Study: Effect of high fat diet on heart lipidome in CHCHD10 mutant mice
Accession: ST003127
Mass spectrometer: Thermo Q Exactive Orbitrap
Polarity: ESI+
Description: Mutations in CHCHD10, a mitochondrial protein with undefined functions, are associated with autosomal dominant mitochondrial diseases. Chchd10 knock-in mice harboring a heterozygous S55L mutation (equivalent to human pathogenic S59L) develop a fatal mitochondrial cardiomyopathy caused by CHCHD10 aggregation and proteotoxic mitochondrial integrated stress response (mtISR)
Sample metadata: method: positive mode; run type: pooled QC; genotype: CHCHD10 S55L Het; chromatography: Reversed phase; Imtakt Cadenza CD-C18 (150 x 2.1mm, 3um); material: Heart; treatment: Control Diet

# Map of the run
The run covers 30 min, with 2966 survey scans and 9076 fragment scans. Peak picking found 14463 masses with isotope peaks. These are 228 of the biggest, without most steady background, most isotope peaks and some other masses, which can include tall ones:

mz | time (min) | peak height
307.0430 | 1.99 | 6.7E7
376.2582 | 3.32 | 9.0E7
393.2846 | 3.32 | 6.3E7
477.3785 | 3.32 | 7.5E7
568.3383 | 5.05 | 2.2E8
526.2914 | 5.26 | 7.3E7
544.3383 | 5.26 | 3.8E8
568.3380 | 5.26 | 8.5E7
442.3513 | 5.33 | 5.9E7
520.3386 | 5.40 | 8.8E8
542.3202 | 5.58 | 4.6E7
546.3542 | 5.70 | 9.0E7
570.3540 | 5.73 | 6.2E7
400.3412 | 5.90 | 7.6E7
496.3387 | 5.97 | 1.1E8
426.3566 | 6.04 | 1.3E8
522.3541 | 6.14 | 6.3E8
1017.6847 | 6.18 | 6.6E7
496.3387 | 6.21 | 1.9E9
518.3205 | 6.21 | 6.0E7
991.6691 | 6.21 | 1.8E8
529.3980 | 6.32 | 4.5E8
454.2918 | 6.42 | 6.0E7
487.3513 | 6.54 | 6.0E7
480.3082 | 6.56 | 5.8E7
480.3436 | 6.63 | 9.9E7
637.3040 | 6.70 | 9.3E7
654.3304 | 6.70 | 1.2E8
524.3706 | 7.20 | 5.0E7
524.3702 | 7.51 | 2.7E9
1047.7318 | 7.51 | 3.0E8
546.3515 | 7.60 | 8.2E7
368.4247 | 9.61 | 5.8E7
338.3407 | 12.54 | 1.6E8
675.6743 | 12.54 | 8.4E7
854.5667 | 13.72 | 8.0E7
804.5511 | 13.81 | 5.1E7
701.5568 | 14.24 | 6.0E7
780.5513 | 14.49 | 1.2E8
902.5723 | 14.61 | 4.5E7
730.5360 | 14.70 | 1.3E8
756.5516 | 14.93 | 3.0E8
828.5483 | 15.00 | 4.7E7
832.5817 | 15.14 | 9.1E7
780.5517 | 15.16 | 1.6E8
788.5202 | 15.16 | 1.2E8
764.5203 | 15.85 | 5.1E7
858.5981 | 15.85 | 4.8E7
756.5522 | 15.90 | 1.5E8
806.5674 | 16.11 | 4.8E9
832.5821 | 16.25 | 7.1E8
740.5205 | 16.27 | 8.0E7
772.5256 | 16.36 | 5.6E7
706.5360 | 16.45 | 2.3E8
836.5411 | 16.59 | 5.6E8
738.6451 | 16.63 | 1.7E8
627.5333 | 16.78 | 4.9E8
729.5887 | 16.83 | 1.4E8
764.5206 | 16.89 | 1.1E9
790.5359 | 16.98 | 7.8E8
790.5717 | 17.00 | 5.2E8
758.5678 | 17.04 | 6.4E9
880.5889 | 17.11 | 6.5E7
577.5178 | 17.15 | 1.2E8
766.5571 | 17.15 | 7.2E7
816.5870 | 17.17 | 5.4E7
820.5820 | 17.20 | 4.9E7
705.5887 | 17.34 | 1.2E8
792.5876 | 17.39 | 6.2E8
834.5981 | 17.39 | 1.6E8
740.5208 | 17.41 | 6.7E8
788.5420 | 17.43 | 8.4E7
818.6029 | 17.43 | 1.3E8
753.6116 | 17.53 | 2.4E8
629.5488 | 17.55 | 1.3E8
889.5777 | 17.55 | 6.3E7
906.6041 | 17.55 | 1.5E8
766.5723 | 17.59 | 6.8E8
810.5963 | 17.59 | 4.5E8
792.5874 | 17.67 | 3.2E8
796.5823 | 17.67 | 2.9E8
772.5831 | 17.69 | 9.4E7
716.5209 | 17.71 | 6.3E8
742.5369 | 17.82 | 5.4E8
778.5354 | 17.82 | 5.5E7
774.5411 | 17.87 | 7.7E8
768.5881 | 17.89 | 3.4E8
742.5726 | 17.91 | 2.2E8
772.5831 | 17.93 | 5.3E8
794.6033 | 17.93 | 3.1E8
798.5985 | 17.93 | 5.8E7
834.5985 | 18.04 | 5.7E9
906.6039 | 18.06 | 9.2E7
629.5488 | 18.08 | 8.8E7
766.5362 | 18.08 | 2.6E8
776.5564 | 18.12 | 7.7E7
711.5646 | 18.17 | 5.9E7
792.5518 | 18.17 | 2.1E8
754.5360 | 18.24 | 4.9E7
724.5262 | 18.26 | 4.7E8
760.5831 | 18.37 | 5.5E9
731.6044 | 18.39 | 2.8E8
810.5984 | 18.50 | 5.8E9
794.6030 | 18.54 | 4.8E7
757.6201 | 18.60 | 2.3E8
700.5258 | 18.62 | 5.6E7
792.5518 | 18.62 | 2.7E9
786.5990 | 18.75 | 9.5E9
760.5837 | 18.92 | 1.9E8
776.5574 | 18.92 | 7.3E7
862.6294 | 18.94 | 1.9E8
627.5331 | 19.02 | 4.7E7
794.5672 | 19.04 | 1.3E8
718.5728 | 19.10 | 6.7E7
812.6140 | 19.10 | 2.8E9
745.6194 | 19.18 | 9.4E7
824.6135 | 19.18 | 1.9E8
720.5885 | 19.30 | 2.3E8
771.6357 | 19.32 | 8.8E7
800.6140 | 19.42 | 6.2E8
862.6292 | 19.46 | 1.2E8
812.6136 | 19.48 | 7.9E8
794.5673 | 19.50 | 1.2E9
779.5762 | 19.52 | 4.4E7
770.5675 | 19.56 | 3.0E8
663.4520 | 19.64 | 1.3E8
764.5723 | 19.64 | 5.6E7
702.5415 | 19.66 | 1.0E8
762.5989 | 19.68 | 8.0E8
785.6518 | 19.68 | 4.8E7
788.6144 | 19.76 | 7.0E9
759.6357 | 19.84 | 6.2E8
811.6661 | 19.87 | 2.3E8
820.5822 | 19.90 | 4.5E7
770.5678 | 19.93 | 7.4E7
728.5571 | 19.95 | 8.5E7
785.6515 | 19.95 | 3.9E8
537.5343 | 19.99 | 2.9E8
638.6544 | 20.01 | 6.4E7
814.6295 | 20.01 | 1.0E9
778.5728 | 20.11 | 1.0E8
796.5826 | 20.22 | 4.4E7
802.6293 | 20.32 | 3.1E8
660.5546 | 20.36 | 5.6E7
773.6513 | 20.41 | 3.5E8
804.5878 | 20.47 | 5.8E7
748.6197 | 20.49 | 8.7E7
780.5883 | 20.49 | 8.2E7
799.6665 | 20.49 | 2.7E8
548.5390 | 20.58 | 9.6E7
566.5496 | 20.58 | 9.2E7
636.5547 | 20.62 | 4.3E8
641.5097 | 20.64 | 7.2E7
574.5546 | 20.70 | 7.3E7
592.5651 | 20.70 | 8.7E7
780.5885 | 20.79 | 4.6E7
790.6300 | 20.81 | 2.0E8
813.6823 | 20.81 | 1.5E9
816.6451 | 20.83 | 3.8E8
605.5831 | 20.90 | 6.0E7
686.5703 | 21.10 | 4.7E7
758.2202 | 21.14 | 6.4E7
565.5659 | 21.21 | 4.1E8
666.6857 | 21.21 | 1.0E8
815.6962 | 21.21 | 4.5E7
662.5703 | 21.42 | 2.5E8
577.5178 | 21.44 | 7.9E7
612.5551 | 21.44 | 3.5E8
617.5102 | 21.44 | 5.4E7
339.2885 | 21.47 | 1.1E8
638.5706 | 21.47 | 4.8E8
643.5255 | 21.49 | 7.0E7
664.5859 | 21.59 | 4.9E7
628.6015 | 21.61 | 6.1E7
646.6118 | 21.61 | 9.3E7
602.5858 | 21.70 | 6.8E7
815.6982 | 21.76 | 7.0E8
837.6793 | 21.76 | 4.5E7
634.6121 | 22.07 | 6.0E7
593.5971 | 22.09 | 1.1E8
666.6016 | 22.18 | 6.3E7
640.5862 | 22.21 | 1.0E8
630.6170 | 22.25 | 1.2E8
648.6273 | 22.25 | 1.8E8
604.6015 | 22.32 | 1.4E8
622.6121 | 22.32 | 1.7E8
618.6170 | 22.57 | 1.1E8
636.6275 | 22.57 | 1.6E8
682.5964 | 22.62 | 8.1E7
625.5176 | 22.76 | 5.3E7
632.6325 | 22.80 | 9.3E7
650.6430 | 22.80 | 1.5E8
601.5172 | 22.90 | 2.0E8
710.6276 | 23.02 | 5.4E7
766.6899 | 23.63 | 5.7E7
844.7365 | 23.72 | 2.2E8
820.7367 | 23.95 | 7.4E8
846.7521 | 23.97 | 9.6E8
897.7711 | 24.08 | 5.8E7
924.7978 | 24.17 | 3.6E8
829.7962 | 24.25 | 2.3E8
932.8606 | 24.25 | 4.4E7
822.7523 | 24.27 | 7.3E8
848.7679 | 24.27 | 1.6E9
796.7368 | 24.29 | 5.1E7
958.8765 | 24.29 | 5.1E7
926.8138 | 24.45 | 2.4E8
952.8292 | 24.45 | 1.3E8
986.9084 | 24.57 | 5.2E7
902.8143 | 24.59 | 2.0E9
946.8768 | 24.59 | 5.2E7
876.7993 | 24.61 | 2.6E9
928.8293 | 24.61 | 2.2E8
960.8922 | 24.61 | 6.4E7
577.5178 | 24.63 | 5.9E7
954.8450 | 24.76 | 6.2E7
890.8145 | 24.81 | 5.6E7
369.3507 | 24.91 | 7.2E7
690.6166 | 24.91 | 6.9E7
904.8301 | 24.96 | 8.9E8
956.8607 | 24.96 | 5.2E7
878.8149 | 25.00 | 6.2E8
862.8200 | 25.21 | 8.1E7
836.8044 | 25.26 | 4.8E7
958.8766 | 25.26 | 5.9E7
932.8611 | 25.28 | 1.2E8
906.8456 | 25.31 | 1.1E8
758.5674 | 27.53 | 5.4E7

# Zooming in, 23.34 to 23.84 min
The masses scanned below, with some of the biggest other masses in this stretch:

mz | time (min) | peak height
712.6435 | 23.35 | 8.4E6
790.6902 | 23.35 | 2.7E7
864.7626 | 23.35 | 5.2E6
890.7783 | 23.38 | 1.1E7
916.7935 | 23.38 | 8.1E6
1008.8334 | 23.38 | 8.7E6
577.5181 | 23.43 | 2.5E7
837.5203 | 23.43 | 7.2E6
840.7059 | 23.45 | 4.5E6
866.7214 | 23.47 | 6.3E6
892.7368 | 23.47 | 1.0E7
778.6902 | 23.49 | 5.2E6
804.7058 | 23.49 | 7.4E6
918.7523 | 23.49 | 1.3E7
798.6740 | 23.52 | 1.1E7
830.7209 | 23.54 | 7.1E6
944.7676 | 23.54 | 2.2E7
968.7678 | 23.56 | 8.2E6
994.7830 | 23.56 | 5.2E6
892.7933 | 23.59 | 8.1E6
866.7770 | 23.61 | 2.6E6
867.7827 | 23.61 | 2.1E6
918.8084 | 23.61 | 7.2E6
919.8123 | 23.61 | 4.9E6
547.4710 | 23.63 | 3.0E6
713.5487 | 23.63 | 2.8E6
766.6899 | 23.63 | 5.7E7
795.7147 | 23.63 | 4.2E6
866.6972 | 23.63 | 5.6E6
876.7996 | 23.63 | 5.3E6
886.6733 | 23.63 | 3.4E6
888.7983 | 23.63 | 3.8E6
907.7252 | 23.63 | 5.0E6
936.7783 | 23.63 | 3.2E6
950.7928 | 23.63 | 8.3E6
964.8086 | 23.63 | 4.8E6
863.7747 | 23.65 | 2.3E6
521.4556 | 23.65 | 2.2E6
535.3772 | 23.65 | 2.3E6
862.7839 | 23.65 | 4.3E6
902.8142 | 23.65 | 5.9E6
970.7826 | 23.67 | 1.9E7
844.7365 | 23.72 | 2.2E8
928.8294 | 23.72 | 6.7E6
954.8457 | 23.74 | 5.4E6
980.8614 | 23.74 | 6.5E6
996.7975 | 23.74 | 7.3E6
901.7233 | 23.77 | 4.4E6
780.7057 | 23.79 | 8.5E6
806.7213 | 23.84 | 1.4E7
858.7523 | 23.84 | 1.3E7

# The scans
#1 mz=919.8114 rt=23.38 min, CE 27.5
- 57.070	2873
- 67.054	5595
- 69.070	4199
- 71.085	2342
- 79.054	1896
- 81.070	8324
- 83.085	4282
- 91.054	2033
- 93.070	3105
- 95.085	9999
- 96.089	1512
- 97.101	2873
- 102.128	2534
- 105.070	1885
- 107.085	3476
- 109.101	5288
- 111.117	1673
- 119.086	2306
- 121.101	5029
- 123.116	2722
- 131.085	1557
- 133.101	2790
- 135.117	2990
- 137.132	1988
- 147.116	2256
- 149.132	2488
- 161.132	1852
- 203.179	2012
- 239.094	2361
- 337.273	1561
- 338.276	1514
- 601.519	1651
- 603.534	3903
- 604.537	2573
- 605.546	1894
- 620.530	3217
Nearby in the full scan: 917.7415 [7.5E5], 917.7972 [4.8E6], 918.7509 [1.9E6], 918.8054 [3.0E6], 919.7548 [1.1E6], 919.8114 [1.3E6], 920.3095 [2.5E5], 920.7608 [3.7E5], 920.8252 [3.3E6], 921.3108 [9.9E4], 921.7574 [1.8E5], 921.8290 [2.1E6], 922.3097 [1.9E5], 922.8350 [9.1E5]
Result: Ion formula probably C57H108NO7+. What was isolated is the M+1 isotope of that ion. The spectrum may be mixed.

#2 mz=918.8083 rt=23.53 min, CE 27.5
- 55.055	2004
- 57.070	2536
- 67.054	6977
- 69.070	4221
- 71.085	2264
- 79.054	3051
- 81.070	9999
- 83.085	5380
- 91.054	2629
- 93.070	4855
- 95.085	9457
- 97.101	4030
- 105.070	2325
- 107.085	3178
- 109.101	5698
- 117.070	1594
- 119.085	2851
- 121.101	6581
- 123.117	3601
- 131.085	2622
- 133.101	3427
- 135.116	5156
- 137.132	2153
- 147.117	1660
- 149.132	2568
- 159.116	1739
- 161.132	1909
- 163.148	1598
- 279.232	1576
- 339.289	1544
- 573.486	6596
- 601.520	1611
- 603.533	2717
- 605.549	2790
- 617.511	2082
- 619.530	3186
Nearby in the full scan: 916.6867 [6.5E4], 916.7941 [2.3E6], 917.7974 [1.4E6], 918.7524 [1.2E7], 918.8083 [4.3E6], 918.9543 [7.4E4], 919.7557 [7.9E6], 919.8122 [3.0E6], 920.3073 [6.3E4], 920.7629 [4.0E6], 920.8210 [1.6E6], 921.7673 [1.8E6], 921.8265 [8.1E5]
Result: Low-mass fragments fit 163.148 C12H19+, 161.132 C12H17+, 159.116 C12H15+, 149.132 C11H17+, 147.117 C11H15+, 137.132 C10H17+, 135.116 C10H15+, 133.101 C10H13+, 131.085 C10H11+, 123.117 C9H15+, 121.101 C9H13+, 119.085 C9H11+, 117.070 C9H9+, 109.101 C8H13+, 107.085 C8H11+, 105.070 C8H9+, 97.101 C7H13+, 95.085 C7H11+, 93.070 C7H9+, 91.054 C7H7+, 83.085 C6H11+, 81.070 C6H9+, 79.054 C6H7+, 71.085 C5H11+, 69.070 C5H9+, 67.054 C5H7+, 57.070 C4H9+, 55.055 C4H7+. Commonly read as 91.054 (benzyl or tropylium), though other structures fit. No formula scored well. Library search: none. The spectrum may be mixed.

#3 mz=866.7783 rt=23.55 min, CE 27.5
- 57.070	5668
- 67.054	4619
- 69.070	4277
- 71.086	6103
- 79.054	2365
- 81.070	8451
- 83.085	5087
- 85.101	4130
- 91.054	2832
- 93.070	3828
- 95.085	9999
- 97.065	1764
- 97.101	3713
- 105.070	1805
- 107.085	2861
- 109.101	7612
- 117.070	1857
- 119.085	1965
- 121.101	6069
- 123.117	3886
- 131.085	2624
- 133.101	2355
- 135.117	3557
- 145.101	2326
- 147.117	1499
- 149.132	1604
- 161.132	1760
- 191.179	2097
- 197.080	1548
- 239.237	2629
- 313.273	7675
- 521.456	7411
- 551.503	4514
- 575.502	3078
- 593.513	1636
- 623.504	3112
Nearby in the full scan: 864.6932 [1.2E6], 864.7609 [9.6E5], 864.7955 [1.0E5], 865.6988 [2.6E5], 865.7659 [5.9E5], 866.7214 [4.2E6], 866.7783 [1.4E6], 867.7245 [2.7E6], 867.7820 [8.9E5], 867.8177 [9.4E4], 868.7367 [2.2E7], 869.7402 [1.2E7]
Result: Ion formula probably C53H104NO7+. The spectrum may be mixed.
Assigned peaks: 57.070 = C4H9+; 67.054 = C5H7+; 69.070 = C5H9+; 71.086 = C5H11+; 79.054 = C6H7+; 81.070 = C6H9+; 83.085 = C6H11+; 85.101 = C6H13+; 91.054 = C7H7+; 93.070 = C7H9+; 95.085 = C7H11+; 97.065 = C6H9O+; 97.101 = C7H13+; 105.070 = C8H9+; 107.085 = C8H11+; 109.101 = C8H13+; 117.070 = C9H9+; 119.085 = C9H11+; 121.101 = C9H13+; 123.117 = C9H15+; 131.085 = C10H11+; 133.101 = C10H13+; 135.117 = C10H15+; 145.101 = C11H13+; 147.117 = C11H15+; 149.132 = C11H17+; 161.132 = C12H17+; 191.179 = C14H23+; 197.080 = C10H13O4+; 239.237 = C16H31O+; 313.273 = C19H37O3+; 521.456 = C33H61O4+; 551.503 = C35H67O4+; 593.513 = C37H69O5+

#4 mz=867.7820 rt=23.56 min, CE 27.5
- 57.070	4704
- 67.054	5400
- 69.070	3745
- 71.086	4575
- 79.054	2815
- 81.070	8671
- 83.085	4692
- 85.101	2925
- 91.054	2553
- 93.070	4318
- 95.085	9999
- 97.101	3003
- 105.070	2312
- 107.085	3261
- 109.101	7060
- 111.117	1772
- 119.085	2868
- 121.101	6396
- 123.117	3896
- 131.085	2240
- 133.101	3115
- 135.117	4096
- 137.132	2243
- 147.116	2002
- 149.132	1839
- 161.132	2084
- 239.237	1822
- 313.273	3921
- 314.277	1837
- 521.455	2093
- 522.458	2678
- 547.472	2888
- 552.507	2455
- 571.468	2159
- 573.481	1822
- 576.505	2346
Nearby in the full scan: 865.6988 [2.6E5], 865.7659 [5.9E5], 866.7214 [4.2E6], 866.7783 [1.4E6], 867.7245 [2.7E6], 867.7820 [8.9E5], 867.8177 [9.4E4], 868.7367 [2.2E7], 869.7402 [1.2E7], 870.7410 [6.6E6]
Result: Low-mass fragments fit 161.132 C12H17+, 149.132 C11H17+, 147.116 C11H15+, 137.132 C10H17+, 135.117 C10H15+, 133.101 C10H13+, 131.085 C10H11+, 123.117 C9H15+, 121.101 C9H13+, 119.085 C9H11+, 111.117 C8H15+, 109.101 C8H13+, 107.085 C8H11+, 105.070 C8H9+, 97.101 C7H13+, 95.085 C7H11+, 93.070 C7H9+, 91.054 C7H7+, 85.101 C6H13+, 83.085 C6H11+, 81.070 C6H9+, 79.054 C6H7+, 71.086 C5H11+, 69.070 C5H9+, 67.054 C5H7+, 57.070 C4H9+. Commonly read as 91.054 (benzyl or tropylium), though other structures fit. No formula scored well. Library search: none. The spectrum may be mixed.

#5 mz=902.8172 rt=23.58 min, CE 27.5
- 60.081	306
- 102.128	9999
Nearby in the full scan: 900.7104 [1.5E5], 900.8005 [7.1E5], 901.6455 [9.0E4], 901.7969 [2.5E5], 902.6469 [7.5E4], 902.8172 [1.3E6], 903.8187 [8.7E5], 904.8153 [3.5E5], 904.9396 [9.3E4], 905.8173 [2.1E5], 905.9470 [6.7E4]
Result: Ion formula probably C57H108NO6+.
Assigned peaks: 102.128 = C6H16N+

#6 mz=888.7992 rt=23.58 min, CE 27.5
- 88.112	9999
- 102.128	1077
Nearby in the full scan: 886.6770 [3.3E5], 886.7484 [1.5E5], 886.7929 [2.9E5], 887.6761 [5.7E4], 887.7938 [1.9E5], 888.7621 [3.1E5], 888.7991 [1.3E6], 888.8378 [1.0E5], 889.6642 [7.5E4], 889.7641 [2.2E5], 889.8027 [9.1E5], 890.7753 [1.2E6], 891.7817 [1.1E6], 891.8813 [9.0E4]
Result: Ion formula probably C56H106NO6+. Class: Glycerolipids.

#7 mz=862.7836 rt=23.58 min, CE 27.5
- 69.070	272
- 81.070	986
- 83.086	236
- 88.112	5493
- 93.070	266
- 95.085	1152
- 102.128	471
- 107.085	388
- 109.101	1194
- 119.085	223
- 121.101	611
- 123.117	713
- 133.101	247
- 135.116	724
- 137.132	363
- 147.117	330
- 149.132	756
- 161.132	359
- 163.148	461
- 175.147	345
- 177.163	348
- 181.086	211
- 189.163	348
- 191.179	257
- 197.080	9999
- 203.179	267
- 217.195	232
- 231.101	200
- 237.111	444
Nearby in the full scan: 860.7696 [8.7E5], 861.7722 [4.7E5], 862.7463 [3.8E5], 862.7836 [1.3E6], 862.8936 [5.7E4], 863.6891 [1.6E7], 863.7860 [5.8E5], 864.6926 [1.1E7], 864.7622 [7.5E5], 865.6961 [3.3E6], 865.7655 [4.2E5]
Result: Low-mass fragments fit 149.132 C11H17+, 135.116 C10H15+, 123.117 C9H15+, 121.101 C9H13+, 109.101 C8H13+, 95.085 C7H11+, 88.112 C5H14N+, 81.070 C6H9+. No formula scored well. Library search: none.

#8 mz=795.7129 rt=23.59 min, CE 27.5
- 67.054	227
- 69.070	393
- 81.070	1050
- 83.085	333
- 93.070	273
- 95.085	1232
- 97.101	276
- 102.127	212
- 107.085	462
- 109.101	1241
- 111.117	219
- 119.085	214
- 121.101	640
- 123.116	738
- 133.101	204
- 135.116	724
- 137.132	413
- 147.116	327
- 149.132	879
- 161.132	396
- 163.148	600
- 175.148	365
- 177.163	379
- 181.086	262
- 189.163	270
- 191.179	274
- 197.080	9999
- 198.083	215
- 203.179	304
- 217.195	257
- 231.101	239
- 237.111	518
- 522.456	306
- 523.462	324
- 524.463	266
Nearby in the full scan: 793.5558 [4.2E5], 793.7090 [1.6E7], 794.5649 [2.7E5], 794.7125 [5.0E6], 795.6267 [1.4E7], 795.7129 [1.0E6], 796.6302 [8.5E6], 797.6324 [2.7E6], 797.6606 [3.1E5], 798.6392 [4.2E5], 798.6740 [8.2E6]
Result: Ion formula probably C48H95N2O6+. This ion alone may not settle the call. The spectrum may be mixed.
Assigned peaks: 81.070 = C6H9+; 95.085 = C7H11+; 107.085 = C8H11+; 109.101 = C8H13+; 121.101 = C9H13+; 123.116 = C9H15+; 135.116 = C10H15+; 137.132 = C10H17+; 149.132 = C11H17+; 163.148 = C12H19+; 197.080 = C10H13O4+; 237.111 = C13H17O4+

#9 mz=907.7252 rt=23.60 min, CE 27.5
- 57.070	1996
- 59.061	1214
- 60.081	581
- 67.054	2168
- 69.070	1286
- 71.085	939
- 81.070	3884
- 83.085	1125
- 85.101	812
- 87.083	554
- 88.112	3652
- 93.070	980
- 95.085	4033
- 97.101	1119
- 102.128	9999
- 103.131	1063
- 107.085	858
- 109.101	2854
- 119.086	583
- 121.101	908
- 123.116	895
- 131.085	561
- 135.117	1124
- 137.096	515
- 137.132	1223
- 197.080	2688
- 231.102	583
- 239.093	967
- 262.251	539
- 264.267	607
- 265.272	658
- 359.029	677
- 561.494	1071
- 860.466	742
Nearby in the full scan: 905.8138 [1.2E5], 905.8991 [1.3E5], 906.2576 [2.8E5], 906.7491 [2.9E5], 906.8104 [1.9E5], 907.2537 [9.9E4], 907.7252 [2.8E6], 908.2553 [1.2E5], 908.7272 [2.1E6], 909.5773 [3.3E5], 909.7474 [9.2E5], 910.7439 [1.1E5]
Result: Low-mass fragments fit 137.132 C10H17+, 137.096 C9H13O+, 135.117 C10H15+, 131.085 C10H11+, 123.116 C9H15+, 121.101 C9H13+, 119.086 C9H11+, 109.101 C8H13+, 107.085 C8H11+, 102.128 C6H16N+, 97.101 C7H13+, 95.085 C7H11+, 93.070 C7H9+, 88.112 C5H14N+, 85.101 C6H13+, 83.085 C6H11+, 81.070 C6H9+, 71.085 C5H11+, 69.070 C5H9+, 67.054 C5H7+, 60.081 C3H10N+, 59.061 C2H7N2+, 57.070 C4H9+. No formula scored well. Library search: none.

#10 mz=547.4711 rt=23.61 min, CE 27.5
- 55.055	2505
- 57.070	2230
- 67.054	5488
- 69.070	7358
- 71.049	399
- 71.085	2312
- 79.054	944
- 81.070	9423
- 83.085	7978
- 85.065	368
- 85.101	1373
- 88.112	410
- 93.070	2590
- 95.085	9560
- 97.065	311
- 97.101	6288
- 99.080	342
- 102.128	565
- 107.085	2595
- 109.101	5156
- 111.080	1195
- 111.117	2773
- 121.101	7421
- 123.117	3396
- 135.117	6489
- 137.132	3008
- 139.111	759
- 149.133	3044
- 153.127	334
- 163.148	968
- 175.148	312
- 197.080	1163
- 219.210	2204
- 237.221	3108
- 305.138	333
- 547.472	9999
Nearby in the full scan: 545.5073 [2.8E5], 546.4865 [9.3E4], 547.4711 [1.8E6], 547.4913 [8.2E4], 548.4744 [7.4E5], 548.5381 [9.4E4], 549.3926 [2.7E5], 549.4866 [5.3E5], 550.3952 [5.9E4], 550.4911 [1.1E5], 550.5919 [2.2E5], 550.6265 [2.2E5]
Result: Composition C35H63O4+; not identified further. Class: Glycerolipids.
Assigned peaks: 55.055 = C4H7+; 57.070 = C4H9+; 67.054 = C5H7+; 69.070 = C5H9+; 71.049 = C4H7O+; 71.085 = C5H11+; 79.054 = C6H7+; 81.070 = C6H9+; 83.085 = C6H11+; 85.101 = C6H13+; 93.070 = C7H9+; 95.085 = C7H11+; 97.101 = C7H13+; 107.085 = C8H11+; 109.101 = C8H13+; 111.080 = C7H11O+; 111.117 = C8H15+; 121.101 = C9H13+; 123.117 = C9H15+; 135.117 = C10H15+; 137.132 = C10H17+; 139.111 = C9H15O+; 149.133 = C11H17+; 163.148 = C12H19+; 197.080 = C10H13O4+; 219.210 = C16H27+; 237.221 = C16H29O+; 547.472 = C35H63O4+ (precursor)

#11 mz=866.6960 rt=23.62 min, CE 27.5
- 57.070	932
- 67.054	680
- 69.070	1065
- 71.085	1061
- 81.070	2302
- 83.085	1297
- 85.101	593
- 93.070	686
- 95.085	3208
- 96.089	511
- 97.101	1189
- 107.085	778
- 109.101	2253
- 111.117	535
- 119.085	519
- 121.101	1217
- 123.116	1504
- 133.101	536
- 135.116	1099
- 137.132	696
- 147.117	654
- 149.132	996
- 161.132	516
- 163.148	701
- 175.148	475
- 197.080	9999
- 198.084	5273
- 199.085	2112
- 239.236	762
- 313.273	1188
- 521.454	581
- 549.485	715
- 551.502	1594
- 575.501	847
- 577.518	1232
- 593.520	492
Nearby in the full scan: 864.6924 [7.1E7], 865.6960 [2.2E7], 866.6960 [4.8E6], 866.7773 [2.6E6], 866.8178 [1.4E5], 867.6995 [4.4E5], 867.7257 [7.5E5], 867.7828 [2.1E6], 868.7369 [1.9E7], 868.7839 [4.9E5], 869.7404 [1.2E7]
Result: Low-mass fragments fit 163.148 C12H19+, 161.132 C12H17+, 149.132 C11H17+, 147.117 C11H15+, 137.132 C10H17+, 135.116 C10H15+, 133.101 C10H13+, 123.116 C9H15+, 121.101 C9H13+, 119.085 C9H11+, 111.117 C8H15+, 109.101 C8H13+, 107.085 C8H11+, 97.101 C7H13+, 95.085 C7H11+, 93.070 C7H9+, 85.101 C6H13+, 83.085 C6H11+, 81.070 C6H9+, 71.085 C5H11+, 69.070 C5H9+, 67.054 C5H7+, 57.070 C4H9+. No formula scored well. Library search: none.

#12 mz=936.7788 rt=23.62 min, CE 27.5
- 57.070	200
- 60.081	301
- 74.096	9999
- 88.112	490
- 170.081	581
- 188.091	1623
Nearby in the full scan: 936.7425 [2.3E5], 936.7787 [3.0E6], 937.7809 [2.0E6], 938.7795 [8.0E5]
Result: Low-mass fragments fit 170.081 C8H12NO3+, 74.096 C4H12N+. No formula scored well. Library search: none.

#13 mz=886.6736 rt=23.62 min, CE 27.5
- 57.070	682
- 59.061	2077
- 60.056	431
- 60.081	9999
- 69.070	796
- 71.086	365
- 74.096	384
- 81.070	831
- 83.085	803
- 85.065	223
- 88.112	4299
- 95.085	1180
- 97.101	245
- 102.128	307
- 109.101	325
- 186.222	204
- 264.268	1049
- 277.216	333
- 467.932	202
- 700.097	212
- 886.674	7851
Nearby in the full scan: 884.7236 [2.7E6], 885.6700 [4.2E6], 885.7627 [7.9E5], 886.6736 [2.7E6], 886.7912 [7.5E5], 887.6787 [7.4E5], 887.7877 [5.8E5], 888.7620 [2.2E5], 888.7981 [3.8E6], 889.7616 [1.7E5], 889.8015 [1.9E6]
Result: Low-mass fragments fit 95.085 C7H11+, 88.112 C5H14N+, 83.085 C6H11+, 81.070 C6H9+, 69.070 C5H9+, 60.081 C3H10N+, 59.061 C2H7N2+, 57.070 C4H9+. No formula scored well. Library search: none.

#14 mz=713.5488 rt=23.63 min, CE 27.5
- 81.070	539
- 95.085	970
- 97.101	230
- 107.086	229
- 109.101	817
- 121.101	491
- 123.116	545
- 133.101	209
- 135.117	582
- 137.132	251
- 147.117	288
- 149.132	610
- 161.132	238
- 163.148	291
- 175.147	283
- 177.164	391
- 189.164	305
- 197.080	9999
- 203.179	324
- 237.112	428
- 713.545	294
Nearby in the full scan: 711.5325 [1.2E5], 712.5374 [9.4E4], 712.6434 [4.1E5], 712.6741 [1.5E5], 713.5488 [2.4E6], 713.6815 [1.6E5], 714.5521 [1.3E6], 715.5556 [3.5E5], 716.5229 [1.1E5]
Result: Ion formula probably C48H73O4+.
Assigned peaks: 81.070 = C6H9+; 95.085 = C7H11+; 109.101 = C8H13+; 121.101 = C9H13+; 123.116 = C9H15+; 135.117 = C10H15+; 149.132 = C11H17+; 197.080 = C10H13O4+; 237.112 = C13H17O4+; 713.545 = C48H73O4+ (precursor)

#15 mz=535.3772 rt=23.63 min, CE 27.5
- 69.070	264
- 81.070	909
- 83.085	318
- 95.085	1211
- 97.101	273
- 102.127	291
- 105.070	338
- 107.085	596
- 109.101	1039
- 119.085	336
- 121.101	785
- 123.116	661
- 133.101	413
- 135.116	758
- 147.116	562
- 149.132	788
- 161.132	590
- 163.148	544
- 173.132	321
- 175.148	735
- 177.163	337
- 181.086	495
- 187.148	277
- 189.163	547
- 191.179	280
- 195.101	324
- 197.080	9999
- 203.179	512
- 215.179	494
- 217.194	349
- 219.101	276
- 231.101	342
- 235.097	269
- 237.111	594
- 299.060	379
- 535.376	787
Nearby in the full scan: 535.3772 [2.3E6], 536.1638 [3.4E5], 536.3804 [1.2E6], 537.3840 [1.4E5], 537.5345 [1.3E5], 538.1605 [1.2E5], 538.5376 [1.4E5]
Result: Ion formula probably C35H51O4+.
Assigned peaks: 81.070 = C6H9+; 95.085 = C7H11+; 107.085 = C8H11+; 109.101 = C8H13+; 121.101 = C9H13+; 123.116 = C9H15+; 133.101 = C10H13+; 135.116 = C10H15+; 147.116 = C11H15+; 149.132 = C11H17+; 161.132 = C12H17+; 163.148 = C12H19+; 175.148 = C13H19+; 181.086 = C10H13O3+; 189.163 = C14H21+; 197.080 = C10H13O4+; 203.179 = C15H23+; 215.179 = C16H23+; 237.111 = C13H17O4+; 535.376 = C35H51O4+ (precursor)

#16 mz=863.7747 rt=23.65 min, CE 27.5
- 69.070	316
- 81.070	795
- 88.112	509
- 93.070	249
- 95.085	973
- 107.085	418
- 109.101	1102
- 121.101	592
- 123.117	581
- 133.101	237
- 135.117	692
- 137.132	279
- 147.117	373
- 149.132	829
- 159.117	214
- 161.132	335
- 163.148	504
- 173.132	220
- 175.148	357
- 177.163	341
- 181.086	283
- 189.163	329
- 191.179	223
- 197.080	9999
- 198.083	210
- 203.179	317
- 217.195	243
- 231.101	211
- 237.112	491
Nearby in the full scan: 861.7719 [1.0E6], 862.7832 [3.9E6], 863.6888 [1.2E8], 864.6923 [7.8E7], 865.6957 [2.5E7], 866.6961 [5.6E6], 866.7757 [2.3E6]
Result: Low-mass fragments fit 163.148 C12H19+, 149.132 C11H17+, 135.117 C10H15+, 123.117 C9H15+, 121.101 C9H13+, 109.101 C8H13+, 95.085 C7H11+, 88.112 C5H14N+, 81.070 C6H9+. No formula scored well. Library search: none. The spectrum may be mixed.

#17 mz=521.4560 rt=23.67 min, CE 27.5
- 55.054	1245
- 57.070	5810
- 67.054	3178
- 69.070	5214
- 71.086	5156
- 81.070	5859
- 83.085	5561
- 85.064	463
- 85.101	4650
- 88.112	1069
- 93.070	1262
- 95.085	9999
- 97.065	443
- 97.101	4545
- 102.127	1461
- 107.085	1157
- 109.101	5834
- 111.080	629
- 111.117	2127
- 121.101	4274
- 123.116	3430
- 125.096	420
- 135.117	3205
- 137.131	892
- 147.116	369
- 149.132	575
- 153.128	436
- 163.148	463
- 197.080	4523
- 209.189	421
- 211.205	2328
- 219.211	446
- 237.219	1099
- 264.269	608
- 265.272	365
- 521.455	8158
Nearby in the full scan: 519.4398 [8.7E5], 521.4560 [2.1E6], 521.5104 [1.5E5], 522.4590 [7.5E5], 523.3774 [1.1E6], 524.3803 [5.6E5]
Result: Likely formula C33H62O5 ([M+H-H2O]+, ion C33H61O4+). Class: Glycerolipids.
Assigned peaks: 55.054 = C4H7+; 57.070 = C4H9+; 67.054 = C5H7+; 69.070 = C5H9+; 71.086 = C5H11+; 81.070 = C6H9+; 83.085 = C6H11+; 85.064 = C5H9O+; 85.101 = C6H13+; 93.070 = C7H9+; 95.085 = C7H11+; 97.065 = C6H9O+; 97.101 = C7H13+; 107.085 = C8H11+; 109.101 = C8H13+; 111.080 = C7H11O+; 111.117 = C8H15+; 121.101 = C9H13+; 123.116 = C9H15+; 125.096 = C8H13O+; 135.117 = C10H15+; 137.131 = C10H17+; 149.132 = C11H17+; 153.128 = C10H17O+; 163.148 = C12H19+; 197.080 = C10H13O4+; 211.205 = C14H27O+; 219.211 = C16H27+; 521.455 = C33H61O4+ (precursor)

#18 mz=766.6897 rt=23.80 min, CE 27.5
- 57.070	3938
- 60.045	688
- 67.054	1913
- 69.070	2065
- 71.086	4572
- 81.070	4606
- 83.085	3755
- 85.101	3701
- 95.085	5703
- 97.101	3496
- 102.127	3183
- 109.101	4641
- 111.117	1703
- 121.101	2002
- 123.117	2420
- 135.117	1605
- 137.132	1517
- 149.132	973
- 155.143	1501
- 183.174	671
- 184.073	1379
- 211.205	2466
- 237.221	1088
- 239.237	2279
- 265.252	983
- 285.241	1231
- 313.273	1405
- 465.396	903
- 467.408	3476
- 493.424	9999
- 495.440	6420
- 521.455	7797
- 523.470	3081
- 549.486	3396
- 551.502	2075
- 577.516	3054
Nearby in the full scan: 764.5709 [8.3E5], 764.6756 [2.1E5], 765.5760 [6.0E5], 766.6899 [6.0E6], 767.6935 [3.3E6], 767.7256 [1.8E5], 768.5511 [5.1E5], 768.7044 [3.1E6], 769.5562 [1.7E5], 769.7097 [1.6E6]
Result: Composition C47H92NO6+; not identified further. Class: Glycerolipids.
Assigned peaks: 57.070 = C4H9+; 67.054 = C5H7+; 69.070 = C5H9+; 71.086 = C5H11+; 81.070 = C6H9+; 83.085 = C6H11+; 85.101 = C6H13+; 95.085 = C7H11+; 97.101 = C7H13+; 109.101 = C8H13+; 111.117 = C8H15+; 121.101 = C9H13+; 123.117 = C9H15+; 135.117 = C10H15+; 137.132 = C10H17+; 149.132 = C11H17+; 155.143 = C10H19O+; 183.174 = C12H23O+; 211.205 = C14H27O+; 237.221 = C16H29O+; 239.237 = C16H31O+; 265.252 = C18H33O+; 285.241 = C17H33O3+; 313.273 = C19H37O3+; 467.408 = C29H55O4+; 493.424 = C31H57O4+; 495.440 = C31H59O4+; 521.455 = C33H61O4+; 523.470 = C33H63O4+; 549.486 = C35H65O4+; 551.502 = C35H67O4+; 577.516 = C37H69O4+

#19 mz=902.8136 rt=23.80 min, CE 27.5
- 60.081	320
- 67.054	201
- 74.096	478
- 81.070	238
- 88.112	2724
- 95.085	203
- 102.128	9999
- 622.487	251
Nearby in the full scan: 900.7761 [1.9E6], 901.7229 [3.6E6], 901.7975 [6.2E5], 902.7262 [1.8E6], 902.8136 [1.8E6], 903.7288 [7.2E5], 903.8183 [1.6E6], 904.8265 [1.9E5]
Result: Composition C57H108NO6+; not identified further. Class: Glycerolipids.

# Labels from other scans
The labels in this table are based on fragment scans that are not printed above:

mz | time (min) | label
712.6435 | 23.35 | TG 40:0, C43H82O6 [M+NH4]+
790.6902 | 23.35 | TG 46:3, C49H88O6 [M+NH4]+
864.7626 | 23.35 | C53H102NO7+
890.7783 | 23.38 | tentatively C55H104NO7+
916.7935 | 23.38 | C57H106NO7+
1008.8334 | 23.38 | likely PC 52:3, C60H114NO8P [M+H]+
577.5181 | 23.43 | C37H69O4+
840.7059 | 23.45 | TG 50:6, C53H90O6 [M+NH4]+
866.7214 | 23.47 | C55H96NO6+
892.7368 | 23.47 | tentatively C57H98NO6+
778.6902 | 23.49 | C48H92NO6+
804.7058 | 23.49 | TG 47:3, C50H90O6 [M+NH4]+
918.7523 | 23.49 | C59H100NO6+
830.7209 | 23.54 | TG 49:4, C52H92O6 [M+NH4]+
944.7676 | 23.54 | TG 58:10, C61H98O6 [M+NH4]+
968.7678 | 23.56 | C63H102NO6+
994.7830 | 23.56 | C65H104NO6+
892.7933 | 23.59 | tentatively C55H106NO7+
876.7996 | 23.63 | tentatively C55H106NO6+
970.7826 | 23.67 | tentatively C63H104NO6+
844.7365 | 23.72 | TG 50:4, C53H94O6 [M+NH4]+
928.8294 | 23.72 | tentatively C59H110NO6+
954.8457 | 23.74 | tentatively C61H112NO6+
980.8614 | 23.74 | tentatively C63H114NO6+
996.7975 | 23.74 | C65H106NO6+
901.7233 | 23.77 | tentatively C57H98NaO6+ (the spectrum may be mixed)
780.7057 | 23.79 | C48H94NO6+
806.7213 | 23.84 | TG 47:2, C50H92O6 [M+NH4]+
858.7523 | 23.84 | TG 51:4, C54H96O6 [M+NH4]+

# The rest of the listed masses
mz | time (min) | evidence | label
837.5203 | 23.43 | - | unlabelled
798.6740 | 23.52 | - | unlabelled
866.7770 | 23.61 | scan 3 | tentatively C53H104NO7+ (the spectrum may be mixed)
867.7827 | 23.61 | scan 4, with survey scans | probably an isotope peak of 866.7770
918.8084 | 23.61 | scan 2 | unlabelled
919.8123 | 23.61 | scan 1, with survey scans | probably an isotope peak of 918.8084
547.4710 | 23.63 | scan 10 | C35H63O4+
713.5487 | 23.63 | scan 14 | tentatively C48H73O4+
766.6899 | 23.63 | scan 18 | C47H92NO6+
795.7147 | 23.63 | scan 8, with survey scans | probably an isotope peak of 792.7054, and not the ion that its scan alone suggests
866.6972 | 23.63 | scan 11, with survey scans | probably an isotope peak of 863.6890
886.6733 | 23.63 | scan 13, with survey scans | probably an isotope peak of 885.6698
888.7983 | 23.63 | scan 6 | tentatively C56H106NO6+
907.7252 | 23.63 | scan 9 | unlabelled
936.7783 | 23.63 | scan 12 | unlabelled
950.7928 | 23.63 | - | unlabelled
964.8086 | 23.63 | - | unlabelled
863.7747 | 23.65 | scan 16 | unlabelled
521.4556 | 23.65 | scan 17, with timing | C33H61O4+, probably an in-source fragment of the molecule that gives 766.6899 (C47H92NO6+)
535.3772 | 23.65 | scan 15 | tentatively C35H51O4+
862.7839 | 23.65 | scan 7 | unlabelled
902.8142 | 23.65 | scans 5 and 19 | tentatively C57H108NO6+